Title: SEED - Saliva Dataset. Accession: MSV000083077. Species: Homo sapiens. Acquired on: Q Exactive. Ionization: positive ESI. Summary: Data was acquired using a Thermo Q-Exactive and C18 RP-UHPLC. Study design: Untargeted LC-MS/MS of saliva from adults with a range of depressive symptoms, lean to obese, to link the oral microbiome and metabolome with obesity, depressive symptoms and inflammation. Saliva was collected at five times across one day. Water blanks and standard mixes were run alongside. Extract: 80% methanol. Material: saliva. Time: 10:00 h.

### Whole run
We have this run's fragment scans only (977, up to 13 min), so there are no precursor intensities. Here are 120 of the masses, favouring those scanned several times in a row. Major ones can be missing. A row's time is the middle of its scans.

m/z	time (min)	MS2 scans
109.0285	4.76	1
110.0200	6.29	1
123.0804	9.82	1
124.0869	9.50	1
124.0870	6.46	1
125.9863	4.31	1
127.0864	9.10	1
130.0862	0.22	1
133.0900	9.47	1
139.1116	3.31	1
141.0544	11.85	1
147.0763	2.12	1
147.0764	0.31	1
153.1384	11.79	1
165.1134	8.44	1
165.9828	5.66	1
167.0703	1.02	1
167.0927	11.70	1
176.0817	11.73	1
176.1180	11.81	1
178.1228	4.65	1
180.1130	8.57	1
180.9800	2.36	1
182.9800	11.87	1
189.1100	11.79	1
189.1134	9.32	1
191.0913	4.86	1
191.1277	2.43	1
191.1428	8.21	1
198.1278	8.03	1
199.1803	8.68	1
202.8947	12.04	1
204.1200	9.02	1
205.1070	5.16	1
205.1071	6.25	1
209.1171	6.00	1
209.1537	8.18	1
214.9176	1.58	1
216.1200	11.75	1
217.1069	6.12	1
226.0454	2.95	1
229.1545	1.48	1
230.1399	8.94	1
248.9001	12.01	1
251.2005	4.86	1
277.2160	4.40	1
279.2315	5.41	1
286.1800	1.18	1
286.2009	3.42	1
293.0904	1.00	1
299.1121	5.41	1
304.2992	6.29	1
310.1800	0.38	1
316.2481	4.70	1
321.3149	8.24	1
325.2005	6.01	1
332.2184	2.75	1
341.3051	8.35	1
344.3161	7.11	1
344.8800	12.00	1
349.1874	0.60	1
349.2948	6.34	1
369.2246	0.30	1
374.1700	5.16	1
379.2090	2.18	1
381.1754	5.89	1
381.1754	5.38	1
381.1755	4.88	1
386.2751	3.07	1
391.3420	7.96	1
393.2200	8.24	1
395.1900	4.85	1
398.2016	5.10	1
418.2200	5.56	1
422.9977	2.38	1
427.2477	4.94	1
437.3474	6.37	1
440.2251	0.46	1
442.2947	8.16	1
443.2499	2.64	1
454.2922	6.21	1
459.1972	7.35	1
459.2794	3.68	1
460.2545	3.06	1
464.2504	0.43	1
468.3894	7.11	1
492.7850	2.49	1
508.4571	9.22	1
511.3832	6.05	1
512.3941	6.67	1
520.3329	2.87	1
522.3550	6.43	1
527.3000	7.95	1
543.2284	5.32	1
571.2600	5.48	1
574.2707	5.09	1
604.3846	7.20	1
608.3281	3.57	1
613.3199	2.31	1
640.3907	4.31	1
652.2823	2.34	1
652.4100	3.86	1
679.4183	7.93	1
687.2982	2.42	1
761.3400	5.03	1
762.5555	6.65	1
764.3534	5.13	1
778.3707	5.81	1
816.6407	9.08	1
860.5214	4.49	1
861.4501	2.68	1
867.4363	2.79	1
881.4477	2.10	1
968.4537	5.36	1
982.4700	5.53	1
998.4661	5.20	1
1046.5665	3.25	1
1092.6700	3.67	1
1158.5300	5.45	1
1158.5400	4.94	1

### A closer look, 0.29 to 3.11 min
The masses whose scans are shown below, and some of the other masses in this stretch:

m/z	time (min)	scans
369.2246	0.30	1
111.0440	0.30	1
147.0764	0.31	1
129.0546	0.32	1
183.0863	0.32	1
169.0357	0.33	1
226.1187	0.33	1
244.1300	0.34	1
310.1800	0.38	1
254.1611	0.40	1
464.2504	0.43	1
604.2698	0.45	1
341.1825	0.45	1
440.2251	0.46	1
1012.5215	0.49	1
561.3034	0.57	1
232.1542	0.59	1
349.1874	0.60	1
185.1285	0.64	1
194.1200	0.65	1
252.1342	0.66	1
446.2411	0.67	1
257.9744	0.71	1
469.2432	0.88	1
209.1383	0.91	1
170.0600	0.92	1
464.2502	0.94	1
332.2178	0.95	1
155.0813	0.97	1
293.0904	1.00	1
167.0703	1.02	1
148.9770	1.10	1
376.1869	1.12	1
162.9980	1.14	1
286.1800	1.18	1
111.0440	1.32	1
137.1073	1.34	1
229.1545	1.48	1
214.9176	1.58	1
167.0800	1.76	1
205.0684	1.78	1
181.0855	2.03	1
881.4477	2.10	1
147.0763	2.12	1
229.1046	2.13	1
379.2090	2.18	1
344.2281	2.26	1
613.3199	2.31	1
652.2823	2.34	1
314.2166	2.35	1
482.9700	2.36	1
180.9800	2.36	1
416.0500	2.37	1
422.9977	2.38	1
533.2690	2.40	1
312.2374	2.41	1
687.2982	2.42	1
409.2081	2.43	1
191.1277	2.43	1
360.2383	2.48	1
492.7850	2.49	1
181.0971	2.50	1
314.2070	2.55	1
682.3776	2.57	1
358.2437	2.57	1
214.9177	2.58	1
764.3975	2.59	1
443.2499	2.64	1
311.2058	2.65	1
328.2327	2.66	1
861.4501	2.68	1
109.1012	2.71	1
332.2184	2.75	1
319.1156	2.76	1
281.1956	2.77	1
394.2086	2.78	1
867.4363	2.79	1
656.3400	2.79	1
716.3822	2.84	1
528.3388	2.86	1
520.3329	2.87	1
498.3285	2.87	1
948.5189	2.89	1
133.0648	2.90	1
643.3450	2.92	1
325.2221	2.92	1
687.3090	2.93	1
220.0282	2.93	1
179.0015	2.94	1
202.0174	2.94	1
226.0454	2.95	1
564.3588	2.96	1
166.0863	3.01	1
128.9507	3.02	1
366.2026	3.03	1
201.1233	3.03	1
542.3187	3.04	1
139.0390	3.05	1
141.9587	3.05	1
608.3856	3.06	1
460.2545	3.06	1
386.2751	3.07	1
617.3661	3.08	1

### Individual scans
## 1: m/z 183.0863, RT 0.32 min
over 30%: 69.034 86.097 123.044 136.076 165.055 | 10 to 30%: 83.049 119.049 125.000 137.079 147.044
Not annotated.

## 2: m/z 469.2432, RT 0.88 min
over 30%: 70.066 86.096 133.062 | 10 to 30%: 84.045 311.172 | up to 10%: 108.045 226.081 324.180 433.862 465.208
By mass alone: 108.045 C6H6NO+, 86.096 C5H12N+, 84.045 C4H6NO+, 70.066 C4H8N+. Often a marker: 86.096 (leucine or isoleucine immonium), 70.066 (proline immonium); isomers are possible.

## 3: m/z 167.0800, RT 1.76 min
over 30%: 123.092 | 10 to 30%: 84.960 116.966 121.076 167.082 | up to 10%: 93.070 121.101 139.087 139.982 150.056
By mass alone: 139.087 C7H11N2O+, 123.092 C7H11N2+, 121.076 C7H9N2+.

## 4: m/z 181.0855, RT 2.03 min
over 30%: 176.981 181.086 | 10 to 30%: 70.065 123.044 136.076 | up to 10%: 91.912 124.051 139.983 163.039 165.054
By mass alone: 136.076 C8H10NO+, 124.051 C5H6N3O+, 123.044 C7H7O2+, 70.065 C4H8N+. Often a marker: 136.076 (tyrosine immonium), 70.065 (proline immonium); isomers are possible.

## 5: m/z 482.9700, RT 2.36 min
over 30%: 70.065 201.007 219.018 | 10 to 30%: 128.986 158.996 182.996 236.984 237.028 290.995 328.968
Likely metal adduct ion. (p = 0.55)

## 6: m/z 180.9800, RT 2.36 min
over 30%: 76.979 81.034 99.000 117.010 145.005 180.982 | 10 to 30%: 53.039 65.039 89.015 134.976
Not annotated.

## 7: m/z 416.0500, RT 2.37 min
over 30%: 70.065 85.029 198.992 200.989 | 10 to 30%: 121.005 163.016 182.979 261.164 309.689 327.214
By mass alone: 85.029 C4H5O2+, 70.065 C4H8N+. Often a marker: 70.065 (proline immonium); isomers are possible.

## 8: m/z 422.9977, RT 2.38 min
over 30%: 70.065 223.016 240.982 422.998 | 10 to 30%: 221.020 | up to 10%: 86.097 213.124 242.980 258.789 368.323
By mass alone: 86.097 C5H12N+, 70.065 C4H8N+. Often a marker: 70.065 (proline immonium); isomers are possible.

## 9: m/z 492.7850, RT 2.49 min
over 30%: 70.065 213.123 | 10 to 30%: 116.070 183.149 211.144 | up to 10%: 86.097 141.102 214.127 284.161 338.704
By mass alone: 141.102 C7H13N2O+, 116.070 C5H10NO2+, 86.097 C5H12N+, 70.065 C4H8N+. Often a marker: 70.065 (proline immonium); isomers are possible.

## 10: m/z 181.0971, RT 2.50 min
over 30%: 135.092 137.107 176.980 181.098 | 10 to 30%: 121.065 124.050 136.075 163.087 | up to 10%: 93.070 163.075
Neutral losses: H2O to 163.087, CO2 to 137.107, CH3NO to 136.075, CH2O2 to 135.092. The ion is C9H13N2O2+. A better scan would help confirm this. (p = 0.96)

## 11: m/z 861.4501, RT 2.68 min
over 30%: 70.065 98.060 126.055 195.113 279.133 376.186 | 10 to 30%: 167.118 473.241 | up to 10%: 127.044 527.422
Ion C44H61N8O10+, likely [M+H]+ of C44H60N8O10; structure open. (p = 0.92).
Possible structures for C44H60N8O10 [M+H]+ (probability):
O=C(O)C(Cc1ccc(O)cc1)NC(=O)C1CCCN1C(=O)C1CCCN1C(=O)C1CCCN1C(=O)C1CCCN1C(=O)C1CCCN1C(=O)C1CCCN1C(=O)C1CCCN1 (in silico), p=0.22
none of these, p=0.78

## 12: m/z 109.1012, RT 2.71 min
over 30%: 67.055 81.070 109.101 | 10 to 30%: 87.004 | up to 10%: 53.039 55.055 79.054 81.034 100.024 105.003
The ion is C8H13+. (p = 1.00)

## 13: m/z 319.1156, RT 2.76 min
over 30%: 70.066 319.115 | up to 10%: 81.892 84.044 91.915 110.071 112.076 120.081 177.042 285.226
By mass alone: 120.081 C8H10N+, 112.076 C6H10NO+, 110.071 C5H8N3+, 84.044 C4H6NO+, 70.066 C4H8N+. Often a marker: 120.081 (phenylalanine immonium), 70.066 (proline immonium); isomers are possible.

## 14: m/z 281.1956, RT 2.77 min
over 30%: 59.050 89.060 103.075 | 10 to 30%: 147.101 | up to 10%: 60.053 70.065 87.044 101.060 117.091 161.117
Ion C13H29O6+, likely [M+H]+ of C13H28O6; structure open. (p = 0.99)

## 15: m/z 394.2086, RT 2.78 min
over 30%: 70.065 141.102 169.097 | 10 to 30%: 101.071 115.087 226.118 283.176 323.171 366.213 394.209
Ion C18H28N5O5+, likely [M+H]+ of C18H27N5O5; structure open. (p = 1.00) Likely class: Carboxylic acids and derivatives.

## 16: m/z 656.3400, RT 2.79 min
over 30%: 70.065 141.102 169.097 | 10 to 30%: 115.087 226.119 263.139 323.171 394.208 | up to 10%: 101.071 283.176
Ion C32H46N7O8+, likely [M+H]+ of C32H45N7O8; structure open. (p = 0.99). Likely class: Polypeptides.
Possible structures for C32H45N7O8 [M+H]+ (probability):
CC(N)C(=O)N1CCCC1C(=O)N1CCCC1C(=O)NC(CCC(N)=O)C(=O)N1CCCC1C(=O)NC(Cc1ccccc1)C(=O)O (in silico), p=0.22
none of these, p=0.78

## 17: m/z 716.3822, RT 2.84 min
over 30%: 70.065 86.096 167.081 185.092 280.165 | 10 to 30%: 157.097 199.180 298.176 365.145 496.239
Ion C31H54N7O12+, likely [M+H]+ of C31H53N7O12; structure open. (p = 0.98)

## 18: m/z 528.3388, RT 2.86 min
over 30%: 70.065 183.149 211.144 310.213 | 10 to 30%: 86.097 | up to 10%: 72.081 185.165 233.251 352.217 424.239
Ion C25H46N5O7+, likely [M+H]+ of C25H45N5O7; structure open. (p = 0.99)

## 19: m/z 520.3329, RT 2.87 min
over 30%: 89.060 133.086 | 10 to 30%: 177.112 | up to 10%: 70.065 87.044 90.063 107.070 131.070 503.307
The ion is C22H50NO12+. (p = 0.98) Likely class: Organooxygen compounds.

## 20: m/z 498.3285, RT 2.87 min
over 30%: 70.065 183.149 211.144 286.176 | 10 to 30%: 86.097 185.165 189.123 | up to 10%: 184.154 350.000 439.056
Ion C24H44N5O6+, likely [M+H]+ of C24H43N5O6; structure open. (p = 0.99).
Possible structures for C24H43N5O6 [M+H]+ (probability):
CC(C)CC(N)C(=O)NC(C(=O)N1CCCC1C(=O)NC(CC(C)C)C(=O)NCC(=O)O)C(C)C (in silico), p=0.07
CCC(C)C(N)C(=O)NC(C(=O)N1CCCC1C(=O)NC(CC(C)C)C(=O)NCC(=O)O)C(C)C (in silico), p=0.03
none of these, p=0.90

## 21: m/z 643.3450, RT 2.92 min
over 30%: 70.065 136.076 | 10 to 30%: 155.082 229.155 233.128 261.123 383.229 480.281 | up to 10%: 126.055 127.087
Ion C32H47N6O8+, likely [M+H]+ of C32H46N6O8; structure open. (p = 1.00). Likely class: Polypeptides.
Possible structures for C32H46N6O8 [M+H]+ (probability):
CCC(C)C(NC(=O)C1CCCN1C(=O)CNC(=O)C1CCCN1C(=O)C1CCCN1C(=O)C(N)Cc1ccc(O)cc1)C(=O)O (in silico), p=0.09
CC(C)CC(NC(=O)C1CCCN1C(=O)CNC(=O)C1CCCN1C(=O)C1CCCN1C(=O)C(N)Cc1ccc(O)cc1)C(=O)O (in silico), p=0.07
none of these, p=0.84

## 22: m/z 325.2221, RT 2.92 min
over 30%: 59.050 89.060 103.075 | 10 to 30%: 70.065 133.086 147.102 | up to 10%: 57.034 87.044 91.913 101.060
By mass alone: 147.102 C7H15O3+, 133.086 C6H13O3+, 103.075 C5H11O2+, 89.060 C4H9O2+, 59.050 C3H7O+. Often a marker: 133.086 (polyethylene glycol unit), 89.060 (polyethylene glycol unit); isomers are possible.

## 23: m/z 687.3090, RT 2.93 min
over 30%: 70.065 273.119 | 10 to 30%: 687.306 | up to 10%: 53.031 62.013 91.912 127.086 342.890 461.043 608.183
Elutes with scan 21, and together they fit one molecule, C32H46N6O8, as [M+H]+ there and [M+2Na-H]+ here. From this scan alone: By mass alone: 70.065 C4H8N+. Often a marker: 70.065 (proline immonium); isomers are possible. Formula candidates: C33H48N2NaO12+ 0.25.

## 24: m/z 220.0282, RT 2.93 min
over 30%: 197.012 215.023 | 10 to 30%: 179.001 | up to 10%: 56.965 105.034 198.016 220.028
Likely metal adduct ion. (p = 0.87)

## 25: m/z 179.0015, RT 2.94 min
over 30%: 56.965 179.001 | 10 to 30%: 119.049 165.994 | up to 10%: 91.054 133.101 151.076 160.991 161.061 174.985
Reads as calcium adduct ion (CaC7H7O3+). (p = 0.52)

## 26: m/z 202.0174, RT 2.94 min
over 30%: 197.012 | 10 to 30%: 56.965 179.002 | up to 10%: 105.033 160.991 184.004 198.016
Reads as calcium adduct ion (CaC9H8NO2+). (p = 0.55)

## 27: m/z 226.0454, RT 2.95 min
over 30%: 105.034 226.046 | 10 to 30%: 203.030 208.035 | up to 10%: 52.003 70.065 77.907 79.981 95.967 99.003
Neutral losses: H2O to 208.035. Tentatively Zoalene, Cc1c(C(N)=O)cc([N+](=O)[O-])cc1[N+](=O)[O-] (C8H7N3O5, [M+H]+). (p = 0.63).
Possible structures for C8H7N3O5 [M+H]+ (probability):
Zoalene, Cc1c(C(N)=O)cc([N+](=O)[O-])cc1[N+](=O)[O-], p=0.63
none of these, p=0.37

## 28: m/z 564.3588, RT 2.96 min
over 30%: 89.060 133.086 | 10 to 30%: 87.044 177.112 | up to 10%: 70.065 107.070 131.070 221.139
[M+NH4]+ of dodecaethylene glycol (C24H50O13); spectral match. OCCOCCOCCOCCOCCOCCOCCOCCOCCOCCOCCOCCO

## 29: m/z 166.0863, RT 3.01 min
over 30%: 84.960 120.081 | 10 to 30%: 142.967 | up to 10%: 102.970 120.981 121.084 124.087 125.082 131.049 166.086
Neutral losses: CH2O2 to 120.081. Likely Phenylalanine, NC(Cc1ccccc1)C(=O)O (C9H11NO2, [M+H]+). (p = 0.86). Likely class: Carboxylic acids and derivatives.
Possible structures for C9H11NO2 [M+H]+ (probability):
Phenylalanine, NC(Cc1ccccc1)C(=O)O, p=0.86
none of these, p=0.14

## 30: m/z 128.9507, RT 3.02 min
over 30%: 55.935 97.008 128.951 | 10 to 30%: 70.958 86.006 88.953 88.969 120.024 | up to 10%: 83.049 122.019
Likely inorganic or metal-containing ion. (p = 0.80)

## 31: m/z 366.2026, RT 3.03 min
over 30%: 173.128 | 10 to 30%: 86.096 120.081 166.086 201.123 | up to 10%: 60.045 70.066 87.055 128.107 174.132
[M+H]+ of C18H27N3O5; a weak lead is Ser-Leu-Phe, CC(C)CC(NC(=O)C(N)CO)C(=O)NC(Cc1ccccc1)C(=O)O or something close to it. (p = 0.53).
Possible structures for C18H27N3O5 [M+H]+ (probability):
Ser-Leu-Phe, CC(C)CC(NC(=O)C(N)CO)C(=O)NC(Cc1ccccc1)C(=O)O, p=0.26
Ser-Ile-Phe, CCC(C)C(NC(=O)C(N)CO)C(=O)NC(Cc1ccccc1)C(=O)O, p=0.07
none of these, p=0.67

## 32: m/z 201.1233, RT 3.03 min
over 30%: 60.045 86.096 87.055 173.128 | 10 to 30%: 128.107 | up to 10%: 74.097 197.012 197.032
The ion is C9H17N2O3+. (p = 1.00) Likely class: Carboxylic acids and derivatives.

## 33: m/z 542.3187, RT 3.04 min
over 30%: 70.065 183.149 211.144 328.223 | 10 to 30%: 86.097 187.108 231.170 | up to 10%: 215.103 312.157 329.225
Ion C25H44N5O8+, likely [M+H]+ of C25H43N5O8; structure open. (p = 1.00). Likely class: Polypeptides.
Possible structures for C25H43N5O8 [M+H]+ (probability):
CC(C)CC(NC(=O)C1CCCN1C(=O)C(NC(=O)C(N)CC(=O)O)C(C)C)C(=O)NC(C(=O)O)C(C)C (in silico), p=0.14
CCC(C)C(NC(=O)C1CCCN1C(=O)C(NC(=O)C(N)CC(=O)O)C(C)C)C(=O)NC(C(=O)O)C(C)C (in silico), p=0.06
none of these, p=0.80

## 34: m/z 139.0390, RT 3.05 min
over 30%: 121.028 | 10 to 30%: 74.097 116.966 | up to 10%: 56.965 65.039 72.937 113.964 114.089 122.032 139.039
Neutral losses: H2O to 121.028. Tentatively Salicylic acid, O=C(O)c1ccccc1O (C7H6O3, [M+H]+). (p = 0.68).
Possible structures for C7H6O3 [M+H]+ (probability):
Salicylic acid, O=C(O)c1ccccc1O, p=0.68
O=C(O)C1=CC(=CO)C=C1, p=0.11
2-cyclopenta-2,4-dien-1-ylidene-2-hydroxyacetic acid, O=C(O)C(O)=C1C=CC=C1, p=0.04
none of these, p=0.17

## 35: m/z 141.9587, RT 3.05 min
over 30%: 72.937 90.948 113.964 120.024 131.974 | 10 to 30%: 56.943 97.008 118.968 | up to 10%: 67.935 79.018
Likely inorganic or metal-containing ion. (p = 0.80)

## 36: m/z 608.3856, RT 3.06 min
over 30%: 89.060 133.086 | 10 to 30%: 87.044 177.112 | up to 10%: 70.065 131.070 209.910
C26H54O14, seen as [M+NH4]+; assigned to HO-PEG13-OH, OCCOCCOCCOCCOCCOCCOCCOCCOCCOCCOCCOCCOCCO. (p = 0.97). Likely class: Organooxygen compounds.
Possible structures for C26H54O14 [M+NH4]+ (probability):
HO-PEG13-OH, OCCOCCOCCOCCOCCOCCOCCOCCOCCOCCOCCOCCOCCO, p=0.97
none of these, p=0.03

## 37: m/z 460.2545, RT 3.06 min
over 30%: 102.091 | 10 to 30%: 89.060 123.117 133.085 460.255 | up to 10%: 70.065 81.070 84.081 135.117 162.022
By mass alone: 123.117 C9H15+, 102.091 C5H12NO+, 89.060 C4H9O2+. Often a marker: 89.060 (polyethylene glycol unit); isomers are possible. Formula candidates: C22H38NO9+ 0.82.

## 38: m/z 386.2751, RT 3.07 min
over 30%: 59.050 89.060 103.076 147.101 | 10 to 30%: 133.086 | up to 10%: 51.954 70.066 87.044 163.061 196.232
Ion C17H40NO8+, likely [M+NH4]+ of C17H36O8; structure open. (p = 0.98) Likely class: Organooxygen compounds.

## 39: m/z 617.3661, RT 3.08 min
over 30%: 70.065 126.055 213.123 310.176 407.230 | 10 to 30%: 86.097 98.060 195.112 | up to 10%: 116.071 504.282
Ion C31H49N6O7+, likely [M+H]+ of C31H48N6O7; structure open. (p = 0.98).
Possible structures for C31H48N6O7 [M+H]+ (probability):
CC(C)CC(N)C(=O)N1CCCC1C(=O)N1CCCC1C(=O)N1CCCC1C(=O)N1CCCC1C(=O)N1CCCC1C(=O)O, p=0.23
CCC(C)C(N)C(=O)N1CCCC1C(=O)N1CCCC1C(=O)N1CCCC1C(=O)N1CCCC1C(=O)N1CCCC1C(=O)O (in silico), p=0.12
none of these, p=0.65

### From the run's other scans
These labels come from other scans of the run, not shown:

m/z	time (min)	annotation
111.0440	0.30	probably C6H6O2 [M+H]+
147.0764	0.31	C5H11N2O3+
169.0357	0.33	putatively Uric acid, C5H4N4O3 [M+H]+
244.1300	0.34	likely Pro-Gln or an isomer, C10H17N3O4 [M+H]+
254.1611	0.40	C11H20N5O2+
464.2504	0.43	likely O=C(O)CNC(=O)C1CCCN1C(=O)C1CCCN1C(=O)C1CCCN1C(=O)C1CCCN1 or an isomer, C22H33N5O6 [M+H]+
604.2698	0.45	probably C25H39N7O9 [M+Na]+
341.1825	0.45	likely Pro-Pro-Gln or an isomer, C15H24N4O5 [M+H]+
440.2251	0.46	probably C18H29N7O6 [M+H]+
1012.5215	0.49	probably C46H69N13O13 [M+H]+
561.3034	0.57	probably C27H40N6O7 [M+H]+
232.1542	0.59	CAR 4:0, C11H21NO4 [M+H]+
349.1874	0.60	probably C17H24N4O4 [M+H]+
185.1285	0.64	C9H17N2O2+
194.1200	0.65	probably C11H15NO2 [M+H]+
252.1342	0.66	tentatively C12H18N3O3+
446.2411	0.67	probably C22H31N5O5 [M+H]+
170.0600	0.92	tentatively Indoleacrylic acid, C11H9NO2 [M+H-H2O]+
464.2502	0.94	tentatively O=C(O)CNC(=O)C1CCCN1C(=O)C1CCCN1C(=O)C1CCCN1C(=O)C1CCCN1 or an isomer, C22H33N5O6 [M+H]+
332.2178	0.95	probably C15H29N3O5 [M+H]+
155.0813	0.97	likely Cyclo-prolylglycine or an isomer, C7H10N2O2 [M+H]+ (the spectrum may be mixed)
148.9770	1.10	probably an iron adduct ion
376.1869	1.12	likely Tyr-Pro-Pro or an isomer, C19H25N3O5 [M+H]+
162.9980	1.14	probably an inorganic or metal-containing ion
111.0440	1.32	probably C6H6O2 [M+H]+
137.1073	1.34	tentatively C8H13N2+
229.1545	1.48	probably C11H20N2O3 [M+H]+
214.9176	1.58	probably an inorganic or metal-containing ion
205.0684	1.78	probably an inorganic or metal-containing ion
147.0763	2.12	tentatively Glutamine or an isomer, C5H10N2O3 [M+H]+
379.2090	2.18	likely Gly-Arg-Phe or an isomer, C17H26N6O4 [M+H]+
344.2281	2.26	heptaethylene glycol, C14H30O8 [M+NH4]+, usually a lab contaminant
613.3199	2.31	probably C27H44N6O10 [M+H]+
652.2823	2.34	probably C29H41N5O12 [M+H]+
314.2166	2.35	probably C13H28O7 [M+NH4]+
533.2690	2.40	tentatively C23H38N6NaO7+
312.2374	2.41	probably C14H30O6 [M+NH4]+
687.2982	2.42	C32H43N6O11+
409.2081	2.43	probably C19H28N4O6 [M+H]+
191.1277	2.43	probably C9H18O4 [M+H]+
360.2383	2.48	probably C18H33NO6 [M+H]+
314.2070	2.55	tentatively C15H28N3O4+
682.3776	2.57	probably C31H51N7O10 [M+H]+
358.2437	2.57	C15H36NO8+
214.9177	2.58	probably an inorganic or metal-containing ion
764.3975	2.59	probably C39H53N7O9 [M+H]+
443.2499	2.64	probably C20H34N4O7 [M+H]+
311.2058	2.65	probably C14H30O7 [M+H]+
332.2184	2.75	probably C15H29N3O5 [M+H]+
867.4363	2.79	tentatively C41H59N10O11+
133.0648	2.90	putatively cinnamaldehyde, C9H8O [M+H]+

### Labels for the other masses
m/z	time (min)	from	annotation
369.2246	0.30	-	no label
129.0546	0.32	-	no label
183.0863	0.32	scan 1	no label
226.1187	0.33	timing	probably [M+H-H2O]+ of the molecule that gives 244.1300 (likely Pro-Gln or an isomer)
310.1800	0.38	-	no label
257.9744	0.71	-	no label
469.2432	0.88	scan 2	no label
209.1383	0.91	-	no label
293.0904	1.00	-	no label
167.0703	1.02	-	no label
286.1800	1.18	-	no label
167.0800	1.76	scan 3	no label
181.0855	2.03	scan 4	no label
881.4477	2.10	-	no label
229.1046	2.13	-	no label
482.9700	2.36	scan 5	probably a metal adduct ion
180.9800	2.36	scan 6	no label
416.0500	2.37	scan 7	no label
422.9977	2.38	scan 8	no label
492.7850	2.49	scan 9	no label
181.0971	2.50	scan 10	probably C9H13N2O2+
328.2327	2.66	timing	probably [M+NH4]+ of the molecule that gives 311.2058 (C14H30O7)
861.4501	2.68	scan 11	probably C44H60N8O10 [M+H]+
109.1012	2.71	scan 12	C8H13+
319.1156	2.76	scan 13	no label
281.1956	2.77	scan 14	probably C13H28O6 [M+H]+
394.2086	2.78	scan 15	probably C18H27N5O5 [M+H]+
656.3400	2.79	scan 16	probably C32H45N7O8 [M+H]+
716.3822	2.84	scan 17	probably C31H53N7O12 [M+H]+
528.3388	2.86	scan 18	probably C25H45N5O7 [M+H]+
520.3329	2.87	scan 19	C22H50NO12+
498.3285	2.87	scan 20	probably C24H43N5O6 [M+H]+
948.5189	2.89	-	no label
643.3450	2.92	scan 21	probably C32H46N6O8 [M+H]+
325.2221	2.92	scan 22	no label
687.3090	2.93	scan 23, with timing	probably [M+2Na-H]+ of the molecule that gives 643.3450 (C32H46N6O8)
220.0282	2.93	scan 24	probably a metal adduct ion
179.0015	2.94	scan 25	probably a calcium adduct ion
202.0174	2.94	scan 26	probably a calcium adduct ion
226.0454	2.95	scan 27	tentatively Zoalene, C8H7N3O5 [M+H]+
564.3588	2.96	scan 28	putatively dodecaethylene glycol, C24H50O13 [M+NH4]+, usually a lab contaminant
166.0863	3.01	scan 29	likely Phenylalanine, C9H11NO2 [M+H]+
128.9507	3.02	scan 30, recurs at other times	probably an inorganic or metal-containing ion (perhaps background, or a peak's tail)
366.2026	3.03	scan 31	tentatively Ser-Leu-Phe or an isomer, C18H27N3O5 [M+H]+
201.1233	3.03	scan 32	C9H17N2O3+
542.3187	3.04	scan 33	probably C25H43N5O8 [M+H]+
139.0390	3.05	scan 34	tentatively Salicylic acid, C7H6O3 [M+H]+
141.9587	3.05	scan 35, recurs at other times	probably an inorganic or metal-containing ion (perhaps background, or a peak's tail)
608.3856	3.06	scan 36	HO-PEG13-OH, C26H54O14 [M+NH4]+, usually a lab contaminant
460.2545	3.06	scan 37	no label
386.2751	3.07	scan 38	probably C17H36O8 [M+NH4]+
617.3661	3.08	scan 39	probably C31H48N6O7 [M+H]+

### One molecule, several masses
- At 0.34 min, 2 masses probably come from one molecule, likely Pro-Gln or an isomer (C10H17N3O4): 244.1300 [M+H]+ and 226.1187 [M+H-H2O]+.
- At 2.65 min, 2 masses probably come from one molecule, C14H30O7: 311.2058 [M+H]+ and 328.2327 [M+NH4]+.
- At 2.92 min, 2 masses probably come from one molecule, C32H46N6O8: 643.3450 [M+H]+ and 687.3090 [M+2Na-H]+.